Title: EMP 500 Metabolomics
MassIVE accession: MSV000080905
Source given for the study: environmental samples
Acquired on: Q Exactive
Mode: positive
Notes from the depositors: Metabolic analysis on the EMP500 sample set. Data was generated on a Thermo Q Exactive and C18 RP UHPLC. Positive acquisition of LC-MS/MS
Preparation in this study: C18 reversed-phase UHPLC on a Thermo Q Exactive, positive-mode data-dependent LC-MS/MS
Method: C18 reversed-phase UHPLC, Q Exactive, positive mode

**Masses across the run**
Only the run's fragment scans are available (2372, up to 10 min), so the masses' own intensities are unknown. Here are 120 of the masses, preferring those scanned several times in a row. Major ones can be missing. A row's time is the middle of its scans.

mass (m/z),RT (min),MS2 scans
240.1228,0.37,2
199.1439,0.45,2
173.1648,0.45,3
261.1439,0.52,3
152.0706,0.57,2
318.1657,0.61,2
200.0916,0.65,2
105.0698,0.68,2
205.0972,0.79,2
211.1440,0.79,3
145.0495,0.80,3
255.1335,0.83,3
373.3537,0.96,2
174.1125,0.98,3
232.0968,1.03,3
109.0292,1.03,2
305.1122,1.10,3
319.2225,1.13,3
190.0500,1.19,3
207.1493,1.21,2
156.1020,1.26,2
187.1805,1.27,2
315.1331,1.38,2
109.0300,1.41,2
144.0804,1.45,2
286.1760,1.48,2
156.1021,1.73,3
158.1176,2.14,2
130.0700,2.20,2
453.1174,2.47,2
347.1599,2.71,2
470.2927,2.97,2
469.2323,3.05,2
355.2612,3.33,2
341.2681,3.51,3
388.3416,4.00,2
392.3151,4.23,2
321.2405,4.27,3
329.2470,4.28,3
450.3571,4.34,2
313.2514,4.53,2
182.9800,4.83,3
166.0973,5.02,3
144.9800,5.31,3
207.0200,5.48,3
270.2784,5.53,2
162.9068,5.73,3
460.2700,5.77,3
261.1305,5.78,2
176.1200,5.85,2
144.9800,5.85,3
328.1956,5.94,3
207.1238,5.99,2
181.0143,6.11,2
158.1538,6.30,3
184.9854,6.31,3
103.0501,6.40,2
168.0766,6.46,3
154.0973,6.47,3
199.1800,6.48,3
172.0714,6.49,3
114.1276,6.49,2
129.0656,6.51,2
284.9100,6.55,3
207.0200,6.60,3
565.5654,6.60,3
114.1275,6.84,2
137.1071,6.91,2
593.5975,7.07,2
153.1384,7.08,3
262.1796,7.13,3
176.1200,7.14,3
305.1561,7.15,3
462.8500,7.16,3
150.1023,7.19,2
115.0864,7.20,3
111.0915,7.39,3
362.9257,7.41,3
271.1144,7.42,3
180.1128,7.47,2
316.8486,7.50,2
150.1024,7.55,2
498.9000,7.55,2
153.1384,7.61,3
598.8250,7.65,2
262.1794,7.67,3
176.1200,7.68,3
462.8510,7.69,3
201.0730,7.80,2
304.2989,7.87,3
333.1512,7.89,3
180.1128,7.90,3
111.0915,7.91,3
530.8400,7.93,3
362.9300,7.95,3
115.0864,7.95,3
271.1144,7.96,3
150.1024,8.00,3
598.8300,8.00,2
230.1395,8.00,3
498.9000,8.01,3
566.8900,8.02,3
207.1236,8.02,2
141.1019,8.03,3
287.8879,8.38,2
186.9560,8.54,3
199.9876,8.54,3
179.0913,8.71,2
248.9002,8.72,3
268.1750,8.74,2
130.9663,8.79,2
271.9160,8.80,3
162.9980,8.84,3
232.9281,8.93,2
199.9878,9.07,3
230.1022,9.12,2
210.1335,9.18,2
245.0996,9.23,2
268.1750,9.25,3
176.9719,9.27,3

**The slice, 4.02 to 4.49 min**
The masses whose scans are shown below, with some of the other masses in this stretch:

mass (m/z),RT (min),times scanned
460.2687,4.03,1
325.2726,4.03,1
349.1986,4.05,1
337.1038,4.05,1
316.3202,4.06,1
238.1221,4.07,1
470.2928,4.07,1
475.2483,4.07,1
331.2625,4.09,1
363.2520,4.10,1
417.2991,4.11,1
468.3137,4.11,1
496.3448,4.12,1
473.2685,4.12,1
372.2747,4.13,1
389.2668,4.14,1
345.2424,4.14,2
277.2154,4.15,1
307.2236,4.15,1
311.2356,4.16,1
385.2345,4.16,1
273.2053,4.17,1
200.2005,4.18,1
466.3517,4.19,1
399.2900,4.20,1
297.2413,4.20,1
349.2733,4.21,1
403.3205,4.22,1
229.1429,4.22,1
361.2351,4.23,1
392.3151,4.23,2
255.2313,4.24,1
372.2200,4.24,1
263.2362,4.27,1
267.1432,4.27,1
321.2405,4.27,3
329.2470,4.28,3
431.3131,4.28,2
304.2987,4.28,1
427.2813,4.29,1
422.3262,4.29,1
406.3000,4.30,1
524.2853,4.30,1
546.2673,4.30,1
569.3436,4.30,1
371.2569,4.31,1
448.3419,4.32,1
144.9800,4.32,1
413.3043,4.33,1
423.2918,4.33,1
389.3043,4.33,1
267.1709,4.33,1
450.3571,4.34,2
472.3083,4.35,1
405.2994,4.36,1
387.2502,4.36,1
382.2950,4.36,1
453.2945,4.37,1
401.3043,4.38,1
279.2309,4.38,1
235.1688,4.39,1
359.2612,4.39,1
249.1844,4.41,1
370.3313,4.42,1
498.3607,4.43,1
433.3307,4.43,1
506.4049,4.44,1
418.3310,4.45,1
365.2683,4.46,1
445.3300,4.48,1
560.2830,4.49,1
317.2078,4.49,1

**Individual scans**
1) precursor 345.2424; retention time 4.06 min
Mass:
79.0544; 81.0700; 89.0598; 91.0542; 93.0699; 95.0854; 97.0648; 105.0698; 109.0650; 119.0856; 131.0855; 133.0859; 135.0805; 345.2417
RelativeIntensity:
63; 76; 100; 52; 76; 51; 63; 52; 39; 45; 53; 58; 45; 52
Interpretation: Composition C22H33O3+; not identified further. This scan alone may not settle the call.
Assigned peaks: m/z 79.0544 C6H7+; m/z 81.0700 C6H9+; m/z 91.0542 C7H7+; m/z 93.0699 C7H9+; m/z 95.0854 C7H11+; m/z 97.0648 C6H9O+; m/z 105.0698 C8H9+; m/z 109.0650 C7H9O+; m/z 119.0856 C9H11+; m/z 131.0855 C10H11+; m/z 135.0805 C9H11O+; m/z 345.2417 C22H33O3+ (precursor)

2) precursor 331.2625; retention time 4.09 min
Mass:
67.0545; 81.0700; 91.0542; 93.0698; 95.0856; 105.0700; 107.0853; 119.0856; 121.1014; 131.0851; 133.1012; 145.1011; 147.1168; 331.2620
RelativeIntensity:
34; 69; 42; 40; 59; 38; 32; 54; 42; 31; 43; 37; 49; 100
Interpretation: Composition C22H35O2+; not identified further.
Assigned peaks: m/z 67.0545 C5H7+; m/z 81.0700 C6H9+; m/z 91.0542 C7H7+; m/z 93.0698 C7H9+; m/z 95.0856 C7H11+; m/z 105.0700 C8H9+; m/z 107.0853 C8H11+; m/z 119.0856 C9H11+; m/z 121.1014 C9H13+; m/z 131.0851 C10H11+; m/z 133.1012 C10H13+; m/z 145.1011 C11H13+; m/z 147.1168 C11H15+; m/z 331.2620 C22H35O2+ (precursor)

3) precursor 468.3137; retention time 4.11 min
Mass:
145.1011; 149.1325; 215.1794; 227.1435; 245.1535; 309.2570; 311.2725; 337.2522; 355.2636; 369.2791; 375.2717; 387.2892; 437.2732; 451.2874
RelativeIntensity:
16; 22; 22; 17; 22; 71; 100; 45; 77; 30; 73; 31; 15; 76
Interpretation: Composition C26H46NO4S+; not identified further.
Assigned peaks: m/z 145.1011 C11H13+; m/z 149.1325 C11H17+; m/z 215.1794 C16H23+; m/z 227.1435 C16H19O+; m/z 245.1535 C16H21O2+; m/z 309.2570 C23H33+; m/z 311.2725 C23H35+; m/z 337.2522 C24H33O+; m/z 355.2636 C24H35O2+; m/z 369.2791 C25H37O2+; m/z 375.2717 C24H39OS+ loss of C2H7NO3; m/z 387.2892 C25H39O3+; m/z 437.2732 C25H41O4S+ loss of CH5N; m/z 451.2874 C26H43O4S+ loss of NH3

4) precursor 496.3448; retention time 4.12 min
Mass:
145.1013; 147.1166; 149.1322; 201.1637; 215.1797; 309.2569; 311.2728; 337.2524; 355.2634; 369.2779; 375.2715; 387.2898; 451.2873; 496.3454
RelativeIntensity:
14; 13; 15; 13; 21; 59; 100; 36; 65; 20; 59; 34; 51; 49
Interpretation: Best ion formula, uncertain: C28H50NO4S+.
Assigned peaks: m/z 145.1013 C11H13+; m/z 147.1166 C11H15+; m/z 149.1322 C11H17+; m/z 201.1637 C15H21+; m/z 215.1797 C16H23+; m/z 311.2728 C23H35+; m/z 369.2779 C25H37O2+; m/z 375.2715 C24H39OS+; m/z 387.2898 C25H39O3+; m/z 451.2873 C26H43O4S+ loss of C2H7N; m/z 496.3454 C28H50NO4S+ (precursor)

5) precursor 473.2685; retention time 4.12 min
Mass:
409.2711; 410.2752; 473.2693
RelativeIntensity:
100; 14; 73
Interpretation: Likely formula C26H42O4S ([M+Na]+, ion C26H42NaO4S+). Another ion of the same compound would help confirm this.
Assigned peaks: m/z 409.2711 C25H38NaO3+ loss of CH4OS; m/z 473.2693 C26H42NaO4S+ (precursor)

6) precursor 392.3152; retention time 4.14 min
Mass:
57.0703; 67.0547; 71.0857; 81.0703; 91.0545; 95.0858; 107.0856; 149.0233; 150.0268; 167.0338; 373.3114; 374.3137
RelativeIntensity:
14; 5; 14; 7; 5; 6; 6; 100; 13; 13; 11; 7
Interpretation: Best ion formula, uncertain: C24H42NO3+.
Assigned peaks: m/z 57.0703 C4H9+; m/z 67.0547 C5H7+; m/z 71.0857 C5H11+; m/z 81.0703 C6H9+; m/z 91.0545 C7H7+; m/z 95.0858 C7H11+; m/z 107.0856 C8H11+; m/z 149.0233 C8H5O3+

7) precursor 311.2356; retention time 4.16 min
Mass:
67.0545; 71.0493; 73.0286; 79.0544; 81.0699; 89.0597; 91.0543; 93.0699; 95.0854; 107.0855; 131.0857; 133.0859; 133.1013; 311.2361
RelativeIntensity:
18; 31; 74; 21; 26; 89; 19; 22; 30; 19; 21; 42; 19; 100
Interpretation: Best ion formula, uncertain: C20H32NaO+. Another ion of the same compound would help confirm this.
Assigned peaks: m/z 67.0545 C5H7+; m/z 71.0493 C4H7O+; m/z 79.0544 C6H7+; m/z 81.0699 C6H9+; m/z 91.0543 C7H7+; m/z 93.0699 C7H9+; m/z 95.0854 C7H11+; m/z 107.0855 C8H11+; m/z 131.0857 C10H11+; m/z 133.1013 C10H13+; m/z 311.2361 C20H32NaO+ (precursor)

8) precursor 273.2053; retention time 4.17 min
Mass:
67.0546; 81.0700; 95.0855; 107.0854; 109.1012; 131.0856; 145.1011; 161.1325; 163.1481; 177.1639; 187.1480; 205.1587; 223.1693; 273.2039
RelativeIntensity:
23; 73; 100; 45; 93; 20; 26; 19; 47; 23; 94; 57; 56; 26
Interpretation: Tentatively the lipid FA 14:1;O2 methyl ester (C15H28O4, [M+H]+).
Assigned peaks: m/z 67.0546 C5H7+; m/z 81.0700 C6H9+; m/z 95.0855 C7H11+; m/z 107.0854 C8H11+; m/z 109.1012 C8H13+; m/z 131.0856 C10H11+; m/z 145.1011 C11H13+; m/z 161.1325 C12H17+; m/z 163.1481 C12H19+; m/z 177.1639 C13H21+; m/z 187.1480 C14H19+; m/z 205.1587 C14H21O+; m/z 223.1693 C14H23O2+; m/z 273.2039 C15H29O4+ (precursor)

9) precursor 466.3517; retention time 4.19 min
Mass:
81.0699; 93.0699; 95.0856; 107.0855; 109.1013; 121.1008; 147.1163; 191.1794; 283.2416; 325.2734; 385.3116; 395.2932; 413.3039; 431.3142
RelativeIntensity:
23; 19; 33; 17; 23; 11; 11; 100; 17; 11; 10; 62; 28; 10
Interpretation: Likely formula C27H44O5 ([M+NH4]+, ion C27H48NO5+).
Assigned peaks: m/z 81.0699 C6H9+; m/z 93.0699 C7H9+; m/z 95.0856 C7H11+; m/z 107.0855 C8H11+; m/z 109.1013 C8H13+; m/z 121.1008 C9H13+; m/z 147.1163 C11H15+; m/z 191.1794 C14H23+; m/z 325.2734 C20H37O3+; m/z 385.3116 C26H41O2+; m/z 395.2932 C27H39O2+; m/z 413.3039 C27H41O3+ loss of 2 H2O + NH3; m/z 431.3142 C27H43O4+ loss of H2O + NH3

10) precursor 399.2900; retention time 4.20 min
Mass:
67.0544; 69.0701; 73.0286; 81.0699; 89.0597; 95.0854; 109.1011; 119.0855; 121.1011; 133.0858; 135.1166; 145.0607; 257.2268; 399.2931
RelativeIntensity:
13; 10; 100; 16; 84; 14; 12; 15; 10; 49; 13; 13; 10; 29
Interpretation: By mass alone: 145.0607 C5H9N2O3+, 135.1166 C10H15+, 121.1011 C9H13+, 119.0855 C9H11+, 109.1011 C8H13+, 95.0854 C7H11+, 89.0597 C4H9O2+, 81.0699 C6H9+, 73.0286 C3H5O2+, 69.0701 C5H9+, 67.0544 C5H7+. Formula: undetermined. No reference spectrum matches.

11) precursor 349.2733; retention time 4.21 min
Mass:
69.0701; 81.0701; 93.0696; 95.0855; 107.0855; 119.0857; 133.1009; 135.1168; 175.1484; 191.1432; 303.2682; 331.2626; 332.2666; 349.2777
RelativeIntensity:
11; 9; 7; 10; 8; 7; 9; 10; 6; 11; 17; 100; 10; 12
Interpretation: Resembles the [M+H-H2O]+ spectrum of FA 18:3 (m/z 261.2213); the precursor differs by +C4H8O2. That gives C22H37O3+. Treat the relationship as a lead only.
Assigned peaks: m/z 69.0701 C5H9+; m/z 81.0701 C6H9+; m/z 93.0696 C7H9+; m/z 95.0855 C7H11+; m/z 107.0855 C8H11+; m/z 119.0857 C9H11+; m/z 133.1009 C10H13+; m/z 135.1168 C10H15+; m/z 175.1484 C13H19+; m/z 331.2626 C22H35O2+ loss of H2O; m/z 349.2777 C22H37O3+ (precursor)

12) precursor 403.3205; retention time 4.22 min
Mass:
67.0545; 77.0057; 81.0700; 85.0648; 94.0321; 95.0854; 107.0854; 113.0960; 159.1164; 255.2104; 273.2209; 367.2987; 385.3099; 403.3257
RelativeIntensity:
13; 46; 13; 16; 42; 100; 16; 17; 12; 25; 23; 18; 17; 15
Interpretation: Composition C26H43O3+; not identified further.
Assigned peaks: m/z 67.0545 C5H7+; m/z 81.0700 C6H9+; m/z 85.0648 C5H9O+; m/z 95.0854 C7H11+; m/z 107.0854 C8H11+; m/z 113.0960 C7H13O+; m/z 159.1164 C12H15+; m/z 255.2104 C19H27+; m/z 273.2209 C19H29O+; m/z 367.2987 C26H39O+ loss of 2 H2O; m/z 385.3099 C26H41O2+ loss of H2O

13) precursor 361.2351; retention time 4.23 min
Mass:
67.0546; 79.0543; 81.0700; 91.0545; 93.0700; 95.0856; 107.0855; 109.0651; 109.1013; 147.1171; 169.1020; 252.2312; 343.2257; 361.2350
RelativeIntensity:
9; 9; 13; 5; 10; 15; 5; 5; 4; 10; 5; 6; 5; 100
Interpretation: Best ion formula, uncertain: C22H33O4+.
Assigned peaks: m/z 67.0546 C5H7+; m/z 79.0543 C6H7+; m/z 81.0700 C6H9+; m/z 91.0545 C7H7+; m/z 93.0700 C7H9+; m/z 95.0856 C7H11+; m/z 107.0855 C8H11+; m/z 109.0651 C7H9O+; m/z 109.1013 C8H13+; m/z 147.1171 C11H15+; m/z 169.1020 C13H13+; m/z 343.2257 C22H31O3+ loss of H2O; m/z 361.2350 C22H33O4+ (precursor)

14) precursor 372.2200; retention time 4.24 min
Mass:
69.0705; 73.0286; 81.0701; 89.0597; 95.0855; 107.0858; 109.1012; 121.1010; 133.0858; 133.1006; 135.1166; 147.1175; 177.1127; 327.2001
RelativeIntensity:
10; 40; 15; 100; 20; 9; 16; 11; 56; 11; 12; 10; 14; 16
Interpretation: Likely formula C15H30O9 ([M+NH4]+, ion C15H34NO9+). This scan alone may not settle the call.
Ranked candidates for C15H30O9 [M+NH4]+: O=COCCOCCOCCOCCOCCOCCOCCO (in silico), p=0.16; O=C(O)CCOCCOCCOCCOCCOCCOCCO, p=0.04; not listed, p=0.80
Assigned peaks: m/z 69.0705 C5H9+; m/z 73.0286 C3H5O2+; m/z 81.0701 C6H9+; m/z 89.0597 C4H9O2+; m/z 95.0855 C7H11+; m/z 107.0858 C8H11+; m/z 109.1012 C8H13+; m/z 121.1010 C9H13+; m/z 133.0858 C6H13O3+; m/z 133.1006 C10H13+; m/z 135.1166 C10H15+; m/z 147.1175 C11H15+; m/z 177.1127 C8H17O4+; m/z 327.2001 C14H31O8+ loss of CH3NO

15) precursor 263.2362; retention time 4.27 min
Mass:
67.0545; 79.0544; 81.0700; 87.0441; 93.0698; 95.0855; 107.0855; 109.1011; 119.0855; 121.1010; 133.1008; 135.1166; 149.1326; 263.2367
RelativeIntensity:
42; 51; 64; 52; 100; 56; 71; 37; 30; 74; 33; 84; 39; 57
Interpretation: Composition C18H31O+; not identified further.
Assigned peaks: m/z 67.0545 C5H7+; m/z 79.0544 C6H7+; m/z 81.0700 C6H9+; m/z 93.0698 C7H9+; m/z 95.0855 C7H11+; m/z 107.0855 C8H11+; m/z 109.1011 C8H13+; m/z 119.0855 C9H11+; m/z 121.1010 C9H13+; m/z 133.1008 C10H13+; m/z 135.1166 C10H15+; m/z 149.1326 C11H17+; m/z 263.2367 C18H31O+ (precursor)

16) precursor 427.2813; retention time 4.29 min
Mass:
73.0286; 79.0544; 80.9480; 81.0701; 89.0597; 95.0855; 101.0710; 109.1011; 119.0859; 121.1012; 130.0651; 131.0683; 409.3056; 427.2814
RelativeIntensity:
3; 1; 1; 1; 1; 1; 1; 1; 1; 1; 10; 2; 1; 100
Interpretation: Composition C25H40NaO4+; not identified further. Another ion of the same compound would help confirm this.

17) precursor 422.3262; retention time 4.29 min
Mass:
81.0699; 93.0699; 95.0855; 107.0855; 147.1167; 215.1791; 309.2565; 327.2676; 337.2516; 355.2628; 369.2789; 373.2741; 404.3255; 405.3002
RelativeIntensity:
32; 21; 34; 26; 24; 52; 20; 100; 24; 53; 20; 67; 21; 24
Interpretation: Composition C25H44NO4+; not identified further.
Assigned peaks: m/z 81.0699 C6H9+; m/z 93.0699 C7H9+; m/z 95.0855 C7H11+; m/z 107.0855 C8H11+; m/z 147.1167 C11H15+; m/z 215.1791 C16H23+; m/z 309.2565 C23H33+; m/z 327.2676 C23H35O+; m/z 337.2516 C24H33O+; m/z 355.2628 C24H35O2+; m/z 369.2789 C25H37O2+ loss of 2 H2O + NH3; m/z 373.2741 C24H37O3+; m/z 405.3002 C25H41O4+ loss of NH3

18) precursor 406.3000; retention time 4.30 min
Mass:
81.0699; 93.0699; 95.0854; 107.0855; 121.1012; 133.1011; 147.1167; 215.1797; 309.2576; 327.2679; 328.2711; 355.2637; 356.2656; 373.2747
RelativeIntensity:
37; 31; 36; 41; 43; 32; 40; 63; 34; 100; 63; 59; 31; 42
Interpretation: Best ion formula, uncertain: C25H41O4+. What was isolated is the M+1 isotope of that ion.

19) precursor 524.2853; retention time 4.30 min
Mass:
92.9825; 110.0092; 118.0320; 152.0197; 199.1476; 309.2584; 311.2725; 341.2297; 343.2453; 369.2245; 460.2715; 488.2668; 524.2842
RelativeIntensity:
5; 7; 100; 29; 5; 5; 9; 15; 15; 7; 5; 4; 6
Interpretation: Candidate ion formulas, none certain: C28H46NO4S2+, score 0.21. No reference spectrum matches.

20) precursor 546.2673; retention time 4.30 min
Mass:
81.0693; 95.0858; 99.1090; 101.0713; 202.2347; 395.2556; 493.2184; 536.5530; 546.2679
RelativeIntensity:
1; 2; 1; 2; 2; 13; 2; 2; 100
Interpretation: By mass alone: 101.0713 C4H9N2O+, 95.0858 C7H11+, 81.0693 C6H9+. Formula: undetermined. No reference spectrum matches.

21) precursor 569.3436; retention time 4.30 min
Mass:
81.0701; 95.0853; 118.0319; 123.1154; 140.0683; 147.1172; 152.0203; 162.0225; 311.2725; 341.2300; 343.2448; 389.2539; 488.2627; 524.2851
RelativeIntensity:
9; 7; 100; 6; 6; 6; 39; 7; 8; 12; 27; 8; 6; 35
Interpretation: Best ion formula, uncertain: C30H51NO7P+. What was isolated is the M+1 isotope of that ion.

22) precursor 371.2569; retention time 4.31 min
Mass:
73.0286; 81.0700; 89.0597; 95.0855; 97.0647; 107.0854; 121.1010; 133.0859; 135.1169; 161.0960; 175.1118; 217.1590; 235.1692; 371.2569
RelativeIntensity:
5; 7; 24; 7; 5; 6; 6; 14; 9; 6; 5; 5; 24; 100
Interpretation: Likely CC(CCC(=O)O)C1CCC2C3=CC=C4CC(=O)CCC4(C)C3CCC21C or a close isomer (C24H34O3, [M+H]+).
Ranked candidates for C24H34O3 [M+H]+: CC(CCC(=O)O)C1CCC2C3=CC=C4CC(=O)CCC4(C)C3CCC21C, p=0.39; CC(CCC(=O)O)C1CCC2C3C=CC4=CC5CC(O5)C4(C)C3CCC12C, p=0.07; CC(CCC(=O)O)C1CCC2C3C=CC4=CCCC(=O)C4(C)C3CCC12C, p=0.05; not listed, p=0.49
Assigned peaks: m/z 73.0286 C3H5O2+; m/z 81.0700 C6H9+; m/z 95.0855 C7H11+; m/z 97.0647 C6H9O+; m/z 107.0854 C8H11+; m/z 121.1010 C9H13+; m/z 135.1169 C10H15+; m/z 161.0960 C11H13O+; m/z 175.1118 C12H15O+; m/z 217.1590 C15H21O+; m/z 235.1692 C15H23O2+; m/z 371.2569 C24H35O3+ (precursor)

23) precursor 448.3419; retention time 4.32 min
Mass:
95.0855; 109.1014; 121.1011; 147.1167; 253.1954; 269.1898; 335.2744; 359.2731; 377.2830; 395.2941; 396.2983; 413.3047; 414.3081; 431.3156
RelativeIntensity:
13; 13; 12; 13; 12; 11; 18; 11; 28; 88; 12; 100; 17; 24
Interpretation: Likely formula C27H42O4 ([M+NH4]+, ion C27H46NO4+).
Assigned peaks: m/z 95.0855 C7H11+; m/z 109.1014 C8H13+; m/z 121.1011 C9H13+; m/z 147.1167 C11H15+; m/z 335.2744 C25H35+; m/z 359.2731 C27H35+; m/z 377.2830 C27H37O+; m/z 395.2941 C27H39O2+ loss of 2 H2O + NH3; m/z 413.3047 C27H41O3+ loss of H2O + NH3; m/z 431.3156 C27H43O4+ loss of NH3

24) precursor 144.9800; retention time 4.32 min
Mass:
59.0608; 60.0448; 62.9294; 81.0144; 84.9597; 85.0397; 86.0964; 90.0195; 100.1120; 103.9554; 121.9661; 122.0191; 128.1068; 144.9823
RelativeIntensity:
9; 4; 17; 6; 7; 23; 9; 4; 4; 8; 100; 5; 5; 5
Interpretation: Formula: undetermined. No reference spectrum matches.

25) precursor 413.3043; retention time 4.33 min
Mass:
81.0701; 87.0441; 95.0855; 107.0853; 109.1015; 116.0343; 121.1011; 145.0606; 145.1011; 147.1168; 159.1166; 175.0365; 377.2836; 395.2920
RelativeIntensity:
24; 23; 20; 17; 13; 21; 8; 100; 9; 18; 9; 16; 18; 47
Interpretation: Elutes with scan 23, and together they fit one molecule, C27H42O4, as [M+NH4]+ there and [M+H-H2O]+ here. That would make the ion C27H41O3+.
Ranked candidates for C27H40O3 [M+H]+: Calcipotriol, C=C1C(=CC=C2CCCC3(C)C2CCC3C(C)C=CC(O)C2CC2)CC(O)CC1O, p=0.46; C=C1C(=CC=C2CCCC3(C)C2CCC3C(C)C=C=CC(C)(C)O)CC(O)CC1O, p=0.07; C=C1C(=CC=C2CCCC3(C)C2CCC3C(C)CC#CC(C)(C)O)CC(O)CC1O, p=0.04; not listed, p=0.43
Assigned peaks: m/z 81.0701 C6H9+; m/z 87.0441 C4H7O2+; m/z 95.0855 C7H11+; m/z 107.0853 C8H11+; m/z 109.1015 C8H13+; m/z 121.1011 C9H13+; m/z 145.1011 C11H13+; m/z 147.1168 C11H15+; m/z 159.1166 C12H15+; m/z 377.2836 C27H37O+ loss of 2 H2O; m/z 395.2920 C27H39O2+ loss of H2O

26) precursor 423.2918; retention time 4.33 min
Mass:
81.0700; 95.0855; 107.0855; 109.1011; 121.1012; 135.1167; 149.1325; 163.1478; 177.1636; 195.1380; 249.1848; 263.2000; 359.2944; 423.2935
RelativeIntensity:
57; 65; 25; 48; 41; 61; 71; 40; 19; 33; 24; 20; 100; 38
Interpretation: By mass alone: 163.1478 C12H19+, 149.1325 C11H17+, 135.1167 C10H15+, 121.1012 C9H13+, 109.1011 C8H13+, 107.0855 C8H11+, 95.0855 C7H11+, 81.0700 C6H9+. Candidate ion formulas, none certain: C25H43O3S+, score 0.41. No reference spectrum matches.

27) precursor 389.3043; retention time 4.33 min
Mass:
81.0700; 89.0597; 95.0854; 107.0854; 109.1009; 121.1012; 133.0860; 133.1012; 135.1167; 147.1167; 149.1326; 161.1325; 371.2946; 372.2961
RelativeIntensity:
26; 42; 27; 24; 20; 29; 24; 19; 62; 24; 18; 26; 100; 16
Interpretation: Composition C25H41O3+; not identified further. Likely class: Steroids and steroid derivatives.
Ranked candidates for C25H42O4 [M+H-H2O]+: Methyl Deoxycholate, COC(=O)CCC(C)C1CCC2C3CCC4CC(O)CCC4(C)C3CC(O)C12C, p=0.23; COC1CCC2(C)C(CCC3C2CC(O)C2(C)C(C(C)CCC(=O)O)CCC32)C1, p=0.03; not listed, p=0.74
Assigned peaks: m/z 81.0700 C6H9+; m/z 95.0854 C7H11+; m/z 107.0854 C8H11+; m/z 109.1009 C8H13+; m/z 121.1012 C9H13+; m/z 133.1012 C10H13+; m/z 135.1167 C10H15+; m/z 147.1167 C11H15+; m/z 149.1326 C11H17+; m/z 161.1325 C12H17+; m/z 371.2946 C25H39O2+ loss of H2O

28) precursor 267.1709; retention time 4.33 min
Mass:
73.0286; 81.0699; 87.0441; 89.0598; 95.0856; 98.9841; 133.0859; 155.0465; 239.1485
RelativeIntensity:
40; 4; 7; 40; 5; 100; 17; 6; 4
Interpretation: By mass alone: 89.0598 C4H9O2+, 87.0441 C4H7O2+, 73.0286 C3H5O2+. Candidate ion formulas, none certain: C12H28O4P+, score 0.34. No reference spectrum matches.

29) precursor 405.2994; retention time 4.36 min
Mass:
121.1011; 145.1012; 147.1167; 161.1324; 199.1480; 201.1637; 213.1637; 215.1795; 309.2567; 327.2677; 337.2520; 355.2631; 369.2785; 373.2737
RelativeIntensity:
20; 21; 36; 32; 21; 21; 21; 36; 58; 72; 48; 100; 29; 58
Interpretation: [M+H]+, C25H40O4, COC(=O)CCC(C)C1CCC2C3CCC4CC(O)CCC4(C)C3CC(=O)C12C, methyl (3alpha)-3-hydroxy-12-oxocholan-24-oate [level 2].
Assigned peaks: m/z 121.1011 C9H13+; m/z 145.1012 C11H13+; m/z 147.1167 C11H15+; m/z 161.1324 C12H17+; m/z 199.1480 C15H19+; m/z 201.1637 C15H21+; m/z 213.1637 C16H21+; m/z 215.1795 C16H23+; m/z 309.2567 C23H33+; m/z 327.2677 C23H35O+ loss of C2H6O3; m/z 337.2520 C24H33O+; m/z 355.2631 C24H35O2+; m/z 369.2785 C25H37O2+ loss of 2 H2O; m/z 373.2737 C24H37O3+ loss of CH4O

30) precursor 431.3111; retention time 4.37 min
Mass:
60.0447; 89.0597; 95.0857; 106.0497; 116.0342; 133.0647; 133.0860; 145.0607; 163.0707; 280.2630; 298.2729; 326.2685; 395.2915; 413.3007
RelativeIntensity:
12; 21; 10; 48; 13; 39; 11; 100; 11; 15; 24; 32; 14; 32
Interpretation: Elutes with scan 23, and together they fit one molecule, C27H42O4, as [M+NH4]+ there and [M+H]+ here. Without that clue: Composition C22H43N2O6+; not identified further.
Assigned peaks: m/z 60.0447 C2H6NO+; m/z 95.0857 C7H11+; m/z 106.0497 C3H8NO3+; m/z 116.0342 C4H6NO3+; m/z 133.0647 C9H9O+; m/z 145.0607 C5H9N2O3+; m/z 163.0707 C5H11N2O4+; m/z 280.2630 C18H34NO+; m/z 298.2729 C18H36NO2+; m/z 326.2685 C19H36NO3+; m/z 395.2915 C22H39N2O4+ loss of 2 H2O; m/z 413.3007 C22H41N2O5+ loss of H2O

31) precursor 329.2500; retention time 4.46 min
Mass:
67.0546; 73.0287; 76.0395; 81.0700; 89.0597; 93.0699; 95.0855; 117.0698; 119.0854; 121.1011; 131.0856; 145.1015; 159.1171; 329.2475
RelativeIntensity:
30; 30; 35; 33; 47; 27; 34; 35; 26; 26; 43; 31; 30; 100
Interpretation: By mass alone: 121.1011 C9H13+, 119.0854 C9H11+, 117.0698 C9H9+, 95.0855 C7H11+, 93.0699 C7H9+, 89.0597 C4H9O2+, 81.0700 C6H9+, 76.0395 C2H6NO2+, 73.0287 C3H5O2+, 67.0546 C5H7+. Formula: undetermined. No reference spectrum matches.

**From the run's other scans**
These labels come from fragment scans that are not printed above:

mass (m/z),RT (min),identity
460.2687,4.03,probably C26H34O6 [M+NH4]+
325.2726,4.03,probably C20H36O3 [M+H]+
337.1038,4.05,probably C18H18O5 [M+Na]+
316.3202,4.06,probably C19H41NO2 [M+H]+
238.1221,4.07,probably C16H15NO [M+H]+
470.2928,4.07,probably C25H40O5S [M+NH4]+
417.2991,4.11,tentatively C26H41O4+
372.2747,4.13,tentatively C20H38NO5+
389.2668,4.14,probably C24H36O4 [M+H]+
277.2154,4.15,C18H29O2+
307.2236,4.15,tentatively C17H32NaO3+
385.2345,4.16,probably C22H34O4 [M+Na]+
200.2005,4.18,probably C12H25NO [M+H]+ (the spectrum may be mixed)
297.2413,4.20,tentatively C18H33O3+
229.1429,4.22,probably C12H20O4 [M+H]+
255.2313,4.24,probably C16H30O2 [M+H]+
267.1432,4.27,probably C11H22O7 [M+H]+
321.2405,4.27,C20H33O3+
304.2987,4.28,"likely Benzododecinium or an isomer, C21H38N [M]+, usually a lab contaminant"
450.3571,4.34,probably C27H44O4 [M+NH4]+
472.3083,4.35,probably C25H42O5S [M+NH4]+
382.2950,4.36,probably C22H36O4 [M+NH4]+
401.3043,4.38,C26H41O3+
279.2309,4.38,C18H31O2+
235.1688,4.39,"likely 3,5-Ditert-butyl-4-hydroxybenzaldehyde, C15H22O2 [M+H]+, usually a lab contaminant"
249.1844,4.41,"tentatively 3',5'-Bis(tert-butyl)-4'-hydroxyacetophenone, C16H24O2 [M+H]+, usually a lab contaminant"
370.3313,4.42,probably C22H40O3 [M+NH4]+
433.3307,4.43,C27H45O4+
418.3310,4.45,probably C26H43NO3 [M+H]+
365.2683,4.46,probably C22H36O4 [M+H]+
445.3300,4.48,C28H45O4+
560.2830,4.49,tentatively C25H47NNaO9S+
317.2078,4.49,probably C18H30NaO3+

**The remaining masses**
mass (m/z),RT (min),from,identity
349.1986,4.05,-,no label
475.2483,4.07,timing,probably [M+Na]+ of the molecule that gives 470.2928 (C25H40O5S)
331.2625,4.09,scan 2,C22H35O2+
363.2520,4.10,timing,probably [M+H]+ of the molecule that gives 385.2345 (C22H34O4)
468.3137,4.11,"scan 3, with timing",probably [M+NH4]+ of the molecule that gives 473.2685 (C26H42O4S)
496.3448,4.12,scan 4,tentatively C28H50NO4S+
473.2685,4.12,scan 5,probably C26H42O4S [M+Na]+
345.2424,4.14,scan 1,probably C22H33O3+
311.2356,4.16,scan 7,tentatively C20H32NaO+
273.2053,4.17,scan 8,"tentatively FA 14:1;O2 methyl ester, C15H28O4 [M+H]+"
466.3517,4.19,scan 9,probably C27H44O5 [M+NH4]+
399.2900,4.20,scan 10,no label
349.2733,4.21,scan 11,C22H37O3+
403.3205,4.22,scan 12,C26H43O3+
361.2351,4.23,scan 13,tentatively C22H33O4+
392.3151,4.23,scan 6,tentatively C24H42NO3+
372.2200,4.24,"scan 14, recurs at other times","probably C15H30O9 [M+NH4]+ (perhaps background, or a peak's tail)"
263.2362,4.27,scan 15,C18H31O+
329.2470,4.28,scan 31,no label
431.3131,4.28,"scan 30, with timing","C22H43N2O6+, though it may just be [M+H]+ of the molecule that gives 448.3419 (C27H42O4)"
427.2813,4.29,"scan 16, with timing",probably [M+Na]+ of the molecule that gives 405.2994 (C25H40O4)
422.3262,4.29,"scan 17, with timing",probably [M+NH4]+ of the molecule that gives 405.2994 (C25H40O4)
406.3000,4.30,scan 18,perhaps an isotope peak of C25H41O4+
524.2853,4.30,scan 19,no label
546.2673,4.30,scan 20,no label
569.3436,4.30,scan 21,perhaps an isotope peak of C30H51NO7P+
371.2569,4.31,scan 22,"likely CC(CCC(=O)O)C1CCC2C3=CC=C4CC(=O)CCC4(C)C3CCC21C or an isomer, C24H34O3 [M+H]+"
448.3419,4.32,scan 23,probably C27H42O4 [M+NH4]+
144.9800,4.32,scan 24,no label
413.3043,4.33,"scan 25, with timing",probably [M+H-H2O]+ of the molecule that gives 448.3419 (C27H42O4)
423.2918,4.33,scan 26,no label
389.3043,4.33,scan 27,C25H41O3+
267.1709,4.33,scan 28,no label
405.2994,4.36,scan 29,"putatively methyl (3alpha)-3-hydroxy-12-oxocholan-24-oate, C25H40O4 [M+H]+"
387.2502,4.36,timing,probably [M+Na]+ of the molecule that gives 382.2950 (C22H36O4)
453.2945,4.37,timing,probably [M+Na]+ of the molecule that gives 448.3419 (C27H42O4)
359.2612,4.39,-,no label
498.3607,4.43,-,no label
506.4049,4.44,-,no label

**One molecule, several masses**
- At 4.07 min, 2 masses probably come from one molecule, C25H40O5S: 470.2928 [M+NH4]+ and 475.2483 [M+Na]+.
- At 4.12 min, 2 masses probably come from one molecule, C26H42O4S: 473.2685 [M+Na]+ and 468.3137 [M+NH4]+.
- At 4.16 min, 2 masses probably come from one molecule, C22H34O4: 385.2345 [M+Na]+ and 363.2520 [M+H]+.
- At 4.32 min, 3 masses probably come from one molecule, C27H42O4: 448.3419 [M+NH4]+, 453.2945 [M+Na]+ and 413.3043 [M+H-H2O]+.
- At 4.36 min, 3 masses probably come from one molecule, putatively methyl (3alpha)-3-hydroxy-12-oxocholan-24-oate (C25H40O4): 405.2994 [M+H]+, 427.2813 [M+Na]+ and 422.3262 [M+NH4]+.
- At 4.36 min, 2 masses probably come from one molecule, C22H36O4: 382.2950 [M+NH4]+ and 387.2502 [M+Na]+.